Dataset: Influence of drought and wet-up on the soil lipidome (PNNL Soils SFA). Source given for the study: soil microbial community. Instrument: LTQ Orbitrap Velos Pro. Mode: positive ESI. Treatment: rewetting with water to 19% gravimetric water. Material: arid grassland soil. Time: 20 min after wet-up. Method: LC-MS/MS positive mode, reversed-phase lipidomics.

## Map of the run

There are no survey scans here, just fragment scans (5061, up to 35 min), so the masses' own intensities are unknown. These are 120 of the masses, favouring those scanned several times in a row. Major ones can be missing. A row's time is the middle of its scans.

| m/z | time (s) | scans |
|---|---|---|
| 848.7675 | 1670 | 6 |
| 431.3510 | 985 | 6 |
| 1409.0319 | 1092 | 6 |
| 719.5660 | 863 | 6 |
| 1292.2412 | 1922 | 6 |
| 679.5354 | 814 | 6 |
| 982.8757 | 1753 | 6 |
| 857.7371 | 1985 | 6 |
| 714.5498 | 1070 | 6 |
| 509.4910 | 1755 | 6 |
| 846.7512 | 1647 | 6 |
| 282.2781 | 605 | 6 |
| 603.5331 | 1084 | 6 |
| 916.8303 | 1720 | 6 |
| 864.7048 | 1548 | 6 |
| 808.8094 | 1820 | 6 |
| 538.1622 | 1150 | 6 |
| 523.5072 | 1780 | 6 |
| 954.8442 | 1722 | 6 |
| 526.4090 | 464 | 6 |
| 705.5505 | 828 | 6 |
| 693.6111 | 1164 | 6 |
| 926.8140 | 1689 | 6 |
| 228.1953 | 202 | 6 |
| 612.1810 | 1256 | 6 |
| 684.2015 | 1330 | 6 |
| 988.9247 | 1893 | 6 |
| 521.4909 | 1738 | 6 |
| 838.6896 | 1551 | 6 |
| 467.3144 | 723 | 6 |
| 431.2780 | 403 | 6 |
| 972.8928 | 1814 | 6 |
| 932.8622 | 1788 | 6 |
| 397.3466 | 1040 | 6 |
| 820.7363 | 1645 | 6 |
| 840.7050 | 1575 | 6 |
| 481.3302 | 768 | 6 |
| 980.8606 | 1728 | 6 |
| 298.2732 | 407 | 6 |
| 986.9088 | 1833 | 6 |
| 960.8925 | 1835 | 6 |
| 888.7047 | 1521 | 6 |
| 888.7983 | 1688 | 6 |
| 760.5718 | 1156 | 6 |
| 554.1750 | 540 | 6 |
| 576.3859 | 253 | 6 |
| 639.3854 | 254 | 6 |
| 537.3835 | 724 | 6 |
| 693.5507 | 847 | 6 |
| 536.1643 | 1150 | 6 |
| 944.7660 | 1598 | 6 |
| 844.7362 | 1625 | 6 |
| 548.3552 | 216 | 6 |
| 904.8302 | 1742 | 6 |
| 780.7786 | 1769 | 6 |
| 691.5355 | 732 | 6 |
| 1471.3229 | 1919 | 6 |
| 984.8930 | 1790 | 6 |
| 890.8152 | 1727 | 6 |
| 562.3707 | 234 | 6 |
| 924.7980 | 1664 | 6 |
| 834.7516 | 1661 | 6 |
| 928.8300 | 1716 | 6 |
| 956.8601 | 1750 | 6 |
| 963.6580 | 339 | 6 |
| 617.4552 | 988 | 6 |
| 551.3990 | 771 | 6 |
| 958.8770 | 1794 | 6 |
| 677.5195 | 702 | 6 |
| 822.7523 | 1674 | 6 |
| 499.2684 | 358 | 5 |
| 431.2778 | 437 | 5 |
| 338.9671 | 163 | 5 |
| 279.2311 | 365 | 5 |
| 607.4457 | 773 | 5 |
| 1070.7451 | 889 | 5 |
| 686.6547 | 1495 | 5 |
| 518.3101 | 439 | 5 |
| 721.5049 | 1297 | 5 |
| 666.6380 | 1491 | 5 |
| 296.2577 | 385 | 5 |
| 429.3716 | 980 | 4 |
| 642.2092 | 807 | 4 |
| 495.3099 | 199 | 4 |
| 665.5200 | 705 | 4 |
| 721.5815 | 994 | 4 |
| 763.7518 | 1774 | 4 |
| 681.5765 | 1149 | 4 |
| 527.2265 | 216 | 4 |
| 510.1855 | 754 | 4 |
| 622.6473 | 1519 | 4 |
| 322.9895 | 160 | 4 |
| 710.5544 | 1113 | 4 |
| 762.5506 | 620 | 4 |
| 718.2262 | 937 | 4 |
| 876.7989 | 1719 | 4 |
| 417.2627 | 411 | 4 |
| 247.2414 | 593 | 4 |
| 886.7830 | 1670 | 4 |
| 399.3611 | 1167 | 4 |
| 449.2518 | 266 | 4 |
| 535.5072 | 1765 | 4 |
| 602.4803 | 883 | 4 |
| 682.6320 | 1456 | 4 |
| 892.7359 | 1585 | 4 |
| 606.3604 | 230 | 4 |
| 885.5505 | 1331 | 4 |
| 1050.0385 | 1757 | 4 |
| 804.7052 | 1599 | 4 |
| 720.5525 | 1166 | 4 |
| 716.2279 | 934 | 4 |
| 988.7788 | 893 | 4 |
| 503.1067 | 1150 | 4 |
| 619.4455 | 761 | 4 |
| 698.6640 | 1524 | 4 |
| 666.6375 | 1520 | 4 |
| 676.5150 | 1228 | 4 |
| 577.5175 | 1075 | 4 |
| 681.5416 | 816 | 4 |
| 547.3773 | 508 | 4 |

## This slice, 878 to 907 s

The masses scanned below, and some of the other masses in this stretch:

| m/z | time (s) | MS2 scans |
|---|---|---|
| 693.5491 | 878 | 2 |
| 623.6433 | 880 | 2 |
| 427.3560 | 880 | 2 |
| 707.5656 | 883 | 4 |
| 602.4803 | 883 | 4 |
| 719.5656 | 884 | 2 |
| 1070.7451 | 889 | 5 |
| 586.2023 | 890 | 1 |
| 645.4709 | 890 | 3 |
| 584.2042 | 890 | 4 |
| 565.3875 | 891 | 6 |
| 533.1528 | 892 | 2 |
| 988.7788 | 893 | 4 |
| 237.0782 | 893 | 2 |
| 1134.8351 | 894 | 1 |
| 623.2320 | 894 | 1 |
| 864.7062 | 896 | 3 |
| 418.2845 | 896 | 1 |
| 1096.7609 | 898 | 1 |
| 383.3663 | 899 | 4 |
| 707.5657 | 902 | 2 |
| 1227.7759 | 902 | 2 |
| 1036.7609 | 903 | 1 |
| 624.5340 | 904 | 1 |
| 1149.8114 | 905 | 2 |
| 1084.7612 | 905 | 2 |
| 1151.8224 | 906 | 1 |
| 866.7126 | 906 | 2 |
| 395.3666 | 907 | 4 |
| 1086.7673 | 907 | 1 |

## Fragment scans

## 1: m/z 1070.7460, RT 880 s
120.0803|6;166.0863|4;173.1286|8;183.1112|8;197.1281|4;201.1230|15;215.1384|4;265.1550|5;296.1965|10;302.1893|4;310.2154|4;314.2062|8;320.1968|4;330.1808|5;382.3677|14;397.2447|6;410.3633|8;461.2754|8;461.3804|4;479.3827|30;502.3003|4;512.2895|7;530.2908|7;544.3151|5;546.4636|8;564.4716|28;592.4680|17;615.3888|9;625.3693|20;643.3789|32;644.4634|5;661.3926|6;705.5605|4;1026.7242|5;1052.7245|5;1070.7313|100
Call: Small ions: 166.0863 C9H12NO2+, 120.0803 C8H10N+. Often a marker: 120.0803 (phenylalanine immonium); isomers are possible. No formula scored well. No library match.

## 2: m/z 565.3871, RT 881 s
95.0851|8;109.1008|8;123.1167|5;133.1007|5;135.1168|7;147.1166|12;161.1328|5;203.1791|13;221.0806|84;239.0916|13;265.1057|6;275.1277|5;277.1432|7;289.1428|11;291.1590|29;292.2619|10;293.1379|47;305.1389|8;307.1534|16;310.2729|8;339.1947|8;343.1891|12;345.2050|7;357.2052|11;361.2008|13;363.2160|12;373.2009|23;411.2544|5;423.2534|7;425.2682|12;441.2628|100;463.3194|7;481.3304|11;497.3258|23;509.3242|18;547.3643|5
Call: Likely formula C36H52O5 ([M+H]+, ion C36H53O5+).
Candidates for C36H52O5 [M+H]+, with the chance of each:
  CCC(C)C(=O)C12C(=O)C3=C(OC(C)(C)C4OC34)C(CC=C(C)C)(CC(CC=C(C)C)C1(C)CCC=C(C)C)C2=O (in silico) 0.14
  other 0.86
Peak formulas, by exact mass:
  m/z 95.0851 C7H11+
  m/z 109.1008 C8H13+
  m/z 123.1167 C9H15+
  m/z 133.1007 C10H13+
  m/z 135.1168 C10H15+
  m/z 147.1166 C11H15+
  m/z 161.1328 C12H17+
  m/z 203.1791 C15H23+
  m/z 221.0806 C12H13O4+
  m/z 239.0916 C12H15O5+
  m/z 265.1057 C14H17O5+
  m/z 275.1277 C16H19O4+
  m/z 277.1432 C16H21O4+
  m/z 289.1428 C17H21O4+
  m/z 291.1590 C17H23O4+
  m/z 293.1379 C16H21O5+
  m/z 305.1389 C17H21O5+
  m/z 307.1534 C17H23O5+
  m/z 339.1947 C22H27O3+
  m/z 343.1891 C21H27O4+
  m/z 345.2050 C21H29O4+
  m/z 357.2052 C22H29O4+
  m/z 361.2008 C21H29O5+
  m/z 363.2160 C21H31O5+
  m/z 373.2009 C22H29O5+ (loss of C14H24)
  m/z 423.2534 C27H35O4+ (loss of C9H18O)
  m/z 425.2682 C27H37O4+ (loss of C9H16O)
  m/z 441.2628 C27H37O5+ (loss of C9H16)
  m/z 463.3194 C31H43O3+ (loss of C5H10O2)
  m/z 481.3304 C31H45O4+ (loss of C5H8O)
  m/z 497.3258 C31H45O5+ (loss of C5H8)
  m/z 509.3242 C32H45O5+ (loss of C4H8)

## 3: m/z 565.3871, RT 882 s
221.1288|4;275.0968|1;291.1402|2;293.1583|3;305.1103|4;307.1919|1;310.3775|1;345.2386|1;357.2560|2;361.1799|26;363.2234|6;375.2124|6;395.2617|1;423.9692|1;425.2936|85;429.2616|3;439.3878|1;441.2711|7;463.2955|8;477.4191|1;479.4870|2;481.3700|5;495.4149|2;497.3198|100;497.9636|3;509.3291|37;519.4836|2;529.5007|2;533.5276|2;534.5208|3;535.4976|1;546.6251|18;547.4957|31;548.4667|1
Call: Best ion formula, uncertain: C36H53O5+. A better scan would help confirm this. Much of the strong signal is not assigned to this ion.

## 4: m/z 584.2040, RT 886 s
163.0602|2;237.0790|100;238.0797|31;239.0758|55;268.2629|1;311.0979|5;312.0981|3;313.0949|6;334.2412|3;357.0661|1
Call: Formula candidates: C29H34N3O8S+, score 0.16. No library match.

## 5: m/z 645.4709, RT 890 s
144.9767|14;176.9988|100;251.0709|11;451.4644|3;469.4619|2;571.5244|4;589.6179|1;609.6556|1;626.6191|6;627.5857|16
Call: Best ion formula, uncertain: C39H65O7+. A better scan would help confirm this. Much of the strong signal is not assigned to this ion.

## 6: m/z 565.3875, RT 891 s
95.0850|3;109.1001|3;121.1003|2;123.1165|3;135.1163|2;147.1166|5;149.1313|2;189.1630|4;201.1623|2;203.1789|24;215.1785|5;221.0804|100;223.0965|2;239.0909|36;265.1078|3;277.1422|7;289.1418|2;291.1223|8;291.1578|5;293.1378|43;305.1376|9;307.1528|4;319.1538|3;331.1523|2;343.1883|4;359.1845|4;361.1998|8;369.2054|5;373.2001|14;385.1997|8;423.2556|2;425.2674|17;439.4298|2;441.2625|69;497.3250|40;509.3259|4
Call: Likely formula C36H52O5 ([M+H]+, ion C36H53O5+).
Candidates for C36H52O5 [M+H]+, with the chance of each:
  CCC(C)C(=O)C12C(=O)C3=C(OC(C)(C)C4OC34)C(CC=C(C)C)(CC(CC=C(C)C)C1(C)CCC=C(C)C)C2=O (in silico) 0.14
  other 0.86
Peak formulas, by exact mass:
  m/z 147.1166 C11H15+
  m/z 203.1789 C15H23+
  m/z 215.1785 C16H23+
  m/z 221.0804 C12H13O4+
  m/z 239.0909 C12H15O5+
  m/z 277.1422 C16H21O4+
  m/z 291.1223 C16H19O5+
  m/z 291.1578 C17H23O4+
  m/z 293.1378 C16H21O5+
  m/z 305.1376 C17H21O5+
  m/z 307.1528 C17H23O5+
  m/z 343.1883 C21H27O4+
  m/z 361.1998 C21H29O5+
  m/z 369.2054 C23H29O4+ (loss of C13H24O)
  m/z 373.2001 C22H29O5+ (loss of C14H24)
  m/z 385.1997 C23H29O5+ (loss of C13H24)
  m/z 425.2674 C27H37O4+ (loss of C9H16O)
  m/z 441.2625 C27H37O5+ (loss of C9H16)
  m/z 497.3250 C31H45O5+ (loss of C5H8)
  m/z 509.3259 C32H45O5+ (loss of C4H8)

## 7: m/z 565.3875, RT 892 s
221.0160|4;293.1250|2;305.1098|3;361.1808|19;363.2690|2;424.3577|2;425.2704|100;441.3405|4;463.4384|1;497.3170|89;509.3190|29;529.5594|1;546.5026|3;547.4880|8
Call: Best ion formula, uncertain: C36H53O5+. A better scan would help confirm this. Much of the strong signal is not assigned to this ion.

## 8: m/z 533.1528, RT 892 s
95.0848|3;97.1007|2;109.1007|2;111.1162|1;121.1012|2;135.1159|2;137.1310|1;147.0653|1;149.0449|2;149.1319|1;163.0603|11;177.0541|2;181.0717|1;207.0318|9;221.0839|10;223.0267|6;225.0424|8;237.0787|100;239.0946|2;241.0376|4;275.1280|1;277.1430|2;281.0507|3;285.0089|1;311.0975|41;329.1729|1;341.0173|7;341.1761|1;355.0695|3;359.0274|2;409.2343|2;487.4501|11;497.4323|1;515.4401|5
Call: Formula candidates: C20H29N4O11S+, score 0.12. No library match.

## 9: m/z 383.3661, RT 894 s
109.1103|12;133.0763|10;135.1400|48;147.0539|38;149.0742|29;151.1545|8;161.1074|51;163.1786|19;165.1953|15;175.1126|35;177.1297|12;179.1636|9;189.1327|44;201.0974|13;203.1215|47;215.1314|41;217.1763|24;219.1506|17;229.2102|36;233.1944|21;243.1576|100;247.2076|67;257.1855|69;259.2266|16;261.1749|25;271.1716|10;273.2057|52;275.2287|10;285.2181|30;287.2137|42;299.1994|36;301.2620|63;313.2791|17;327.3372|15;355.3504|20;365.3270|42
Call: Best ion formula, uncertain: C28H47+. A better scan would help confirm this. Much of the strong signal is not assigned to this ion.

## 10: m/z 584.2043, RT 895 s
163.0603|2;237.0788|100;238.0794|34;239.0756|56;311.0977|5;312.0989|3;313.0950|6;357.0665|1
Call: Formula candidates: C29H34N3O8S+, score 0.16. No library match.

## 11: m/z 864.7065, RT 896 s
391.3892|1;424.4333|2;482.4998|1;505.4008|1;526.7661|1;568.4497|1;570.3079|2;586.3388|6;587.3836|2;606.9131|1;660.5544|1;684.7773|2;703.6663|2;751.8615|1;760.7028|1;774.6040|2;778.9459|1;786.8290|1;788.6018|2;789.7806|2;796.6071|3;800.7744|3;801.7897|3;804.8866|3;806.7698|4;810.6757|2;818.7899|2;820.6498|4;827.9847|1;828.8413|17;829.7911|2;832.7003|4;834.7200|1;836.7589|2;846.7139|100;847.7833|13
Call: Best ion formula, uncertain: C55H94NO6+. A better scan would help confirm this. Much of the strong signal is not assigned to this ion.

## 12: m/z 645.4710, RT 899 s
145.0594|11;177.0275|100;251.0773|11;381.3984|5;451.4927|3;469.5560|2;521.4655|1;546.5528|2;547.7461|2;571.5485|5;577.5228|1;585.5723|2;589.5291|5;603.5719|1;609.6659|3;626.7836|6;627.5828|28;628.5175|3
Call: Best ion formula, uncertain: C39H65O7+. A better scan would help confirm this. Much of the strong signal is not assigned to this ion.

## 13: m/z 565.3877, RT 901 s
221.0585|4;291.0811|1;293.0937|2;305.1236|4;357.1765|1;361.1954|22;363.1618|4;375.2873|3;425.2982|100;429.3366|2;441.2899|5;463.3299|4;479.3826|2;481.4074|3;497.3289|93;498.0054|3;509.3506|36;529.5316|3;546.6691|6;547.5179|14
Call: Best ion formula, uncertain: C36H53O5+. A better scan would help confirm this. Much of the strong signal is not assigned to this ion.

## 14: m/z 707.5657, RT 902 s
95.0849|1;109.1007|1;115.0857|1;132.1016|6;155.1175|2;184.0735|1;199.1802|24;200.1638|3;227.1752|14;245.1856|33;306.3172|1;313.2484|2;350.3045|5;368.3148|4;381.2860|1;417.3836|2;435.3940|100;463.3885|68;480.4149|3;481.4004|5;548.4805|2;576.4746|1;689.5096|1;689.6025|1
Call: Small ions: 132.1016 C6H14NO2+. Formula candidates: C38H80N2O7P+, score 0.08. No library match.

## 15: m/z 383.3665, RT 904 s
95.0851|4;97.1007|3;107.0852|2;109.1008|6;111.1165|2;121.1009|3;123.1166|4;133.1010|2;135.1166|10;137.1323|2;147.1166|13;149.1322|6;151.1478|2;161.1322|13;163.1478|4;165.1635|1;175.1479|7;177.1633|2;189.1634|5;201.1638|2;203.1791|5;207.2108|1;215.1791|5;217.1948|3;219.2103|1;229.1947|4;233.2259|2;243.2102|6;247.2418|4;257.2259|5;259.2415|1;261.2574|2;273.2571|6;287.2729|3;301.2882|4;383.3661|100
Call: Ion formula C28H47+; adduct and structure open.
Peak formulas, by exact mass:
  m/z 95.0851 C7H11+
  m/z 97.1007 C7H13+
  m/z 107.0852 C8H11+
  m/z 109.1008 C8H13+
  m/z 111.1165 C8H15+
  m/z 121.1009 C9H13+
  m/z 123.1166 C9H15+
  m/z 133.1010 C10H13+
  m/z 135.1166 C10H15+
  m/z 137.1323 C10H17+
  m/z 147.1166 C11H15+
  m/z 149.1322 C11H17+
  m/z 151.1478 C11H19+
  m/z 161.1322 C12H17+
  m/z 163.1478 C12H19+
  m/z 165.1635 C12H21+
  m/z 175.1479 C13H19+
  m/z 177.1633 C13H21+
  m/z 189.1634 C14H21+ (loss of C14H26)
  m/z 201.1638 C15H21+ (loss of C13H26)
  m/z 203.1791 C15H23+ (loss of C13H24)
  m/z 207.2108 C15H27+ (loss of C13H20)
  m/z 215.1791 C16H23+ (loss of C12H24)
  m/z 217.1948 C16H25+ (loss of C12H22)
  m/z 219.2103 C16H27+ (loss of C12H20)
  m/z 229.1947 C17H25+ (loss of C11H22)
  m/z 233.2259 C17H29+ (loss of C11H18)
  m/z 243.2102 C18H27+ (loss of C10H20)
  m/z 247.2418 C18H31+ (loss of C10H16)
  m/z 257.2259 C19H29+ (loss of C9H18)
  m/z 259.2415 C19H31+ (loss of C9H16)
  m/z 261.2574 C19H33+ (loss of C9H14)
  m/z 273.2571 C20H33+ (loss of C8H14)
  m/z 287.2729 C21H35+ (loss of C7H12)
  m/z 301.2882 C22H37+ (loss of C6H10)
  m/z 383.3661 C28H47+ (precursor)

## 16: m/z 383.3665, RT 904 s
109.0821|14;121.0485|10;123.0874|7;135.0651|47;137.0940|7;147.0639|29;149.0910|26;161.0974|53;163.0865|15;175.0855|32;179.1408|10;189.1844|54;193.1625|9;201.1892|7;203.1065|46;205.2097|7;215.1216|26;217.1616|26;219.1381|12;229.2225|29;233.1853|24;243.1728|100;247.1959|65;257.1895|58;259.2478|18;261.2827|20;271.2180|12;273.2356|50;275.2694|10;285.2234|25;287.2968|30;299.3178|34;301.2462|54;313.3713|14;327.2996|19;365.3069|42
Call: Ion formula C28H47+; adduct and structure open. A better scan would help confirm this. Much of the strong signal is not assigned to this ion.

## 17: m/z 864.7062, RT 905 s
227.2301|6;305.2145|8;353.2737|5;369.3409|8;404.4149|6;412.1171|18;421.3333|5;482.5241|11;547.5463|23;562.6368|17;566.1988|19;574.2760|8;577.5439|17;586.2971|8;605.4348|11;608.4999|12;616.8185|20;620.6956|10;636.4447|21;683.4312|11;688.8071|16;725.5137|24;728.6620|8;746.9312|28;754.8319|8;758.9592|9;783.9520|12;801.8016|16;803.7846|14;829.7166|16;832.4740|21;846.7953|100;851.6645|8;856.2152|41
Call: Best ion formula, uncertain: C55H94NO6+.

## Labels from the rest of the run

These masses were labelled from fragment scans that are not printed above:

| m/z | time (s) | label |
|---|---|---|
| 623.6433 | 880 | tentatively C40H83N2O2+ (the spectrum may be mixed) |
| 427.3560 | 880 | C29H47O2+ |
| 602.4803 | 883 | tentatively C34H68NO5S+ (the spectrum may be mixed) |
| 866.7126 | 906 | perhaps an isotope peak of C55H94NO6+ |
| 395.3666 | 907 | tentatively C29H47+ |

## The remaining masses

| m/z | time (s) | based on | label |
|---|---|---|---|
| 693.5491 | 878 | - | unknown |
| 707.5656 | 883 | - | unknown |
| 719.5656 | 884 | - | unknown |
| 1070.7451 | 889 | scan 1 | unknown |
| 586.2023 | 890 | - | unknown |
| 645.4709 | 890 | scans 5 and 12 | tentatively C39H65O7+ (the spectrum may be mixed) |
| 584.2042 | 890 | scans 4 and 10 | unknown |
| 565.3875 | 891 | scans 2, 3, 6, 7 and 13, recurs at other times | probably C36H52O5 [M+H]+ (perhaps background, or a peak's tail) |
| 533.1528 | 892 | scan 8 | unknown |
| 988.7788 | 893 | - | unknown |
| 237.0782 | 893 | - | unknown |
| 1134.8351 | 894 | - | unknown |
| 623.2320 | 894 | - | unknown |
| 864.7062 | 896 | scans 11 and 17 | tentatively C55H94NO6+ (the spectrum may be mixed) |
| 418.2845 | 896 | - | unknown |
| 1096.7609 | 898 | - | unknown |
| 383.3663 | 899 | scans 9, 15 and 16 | tentatively C28H47+ (the spectrum may be mixed) |
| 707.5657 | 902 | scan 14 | unknown |
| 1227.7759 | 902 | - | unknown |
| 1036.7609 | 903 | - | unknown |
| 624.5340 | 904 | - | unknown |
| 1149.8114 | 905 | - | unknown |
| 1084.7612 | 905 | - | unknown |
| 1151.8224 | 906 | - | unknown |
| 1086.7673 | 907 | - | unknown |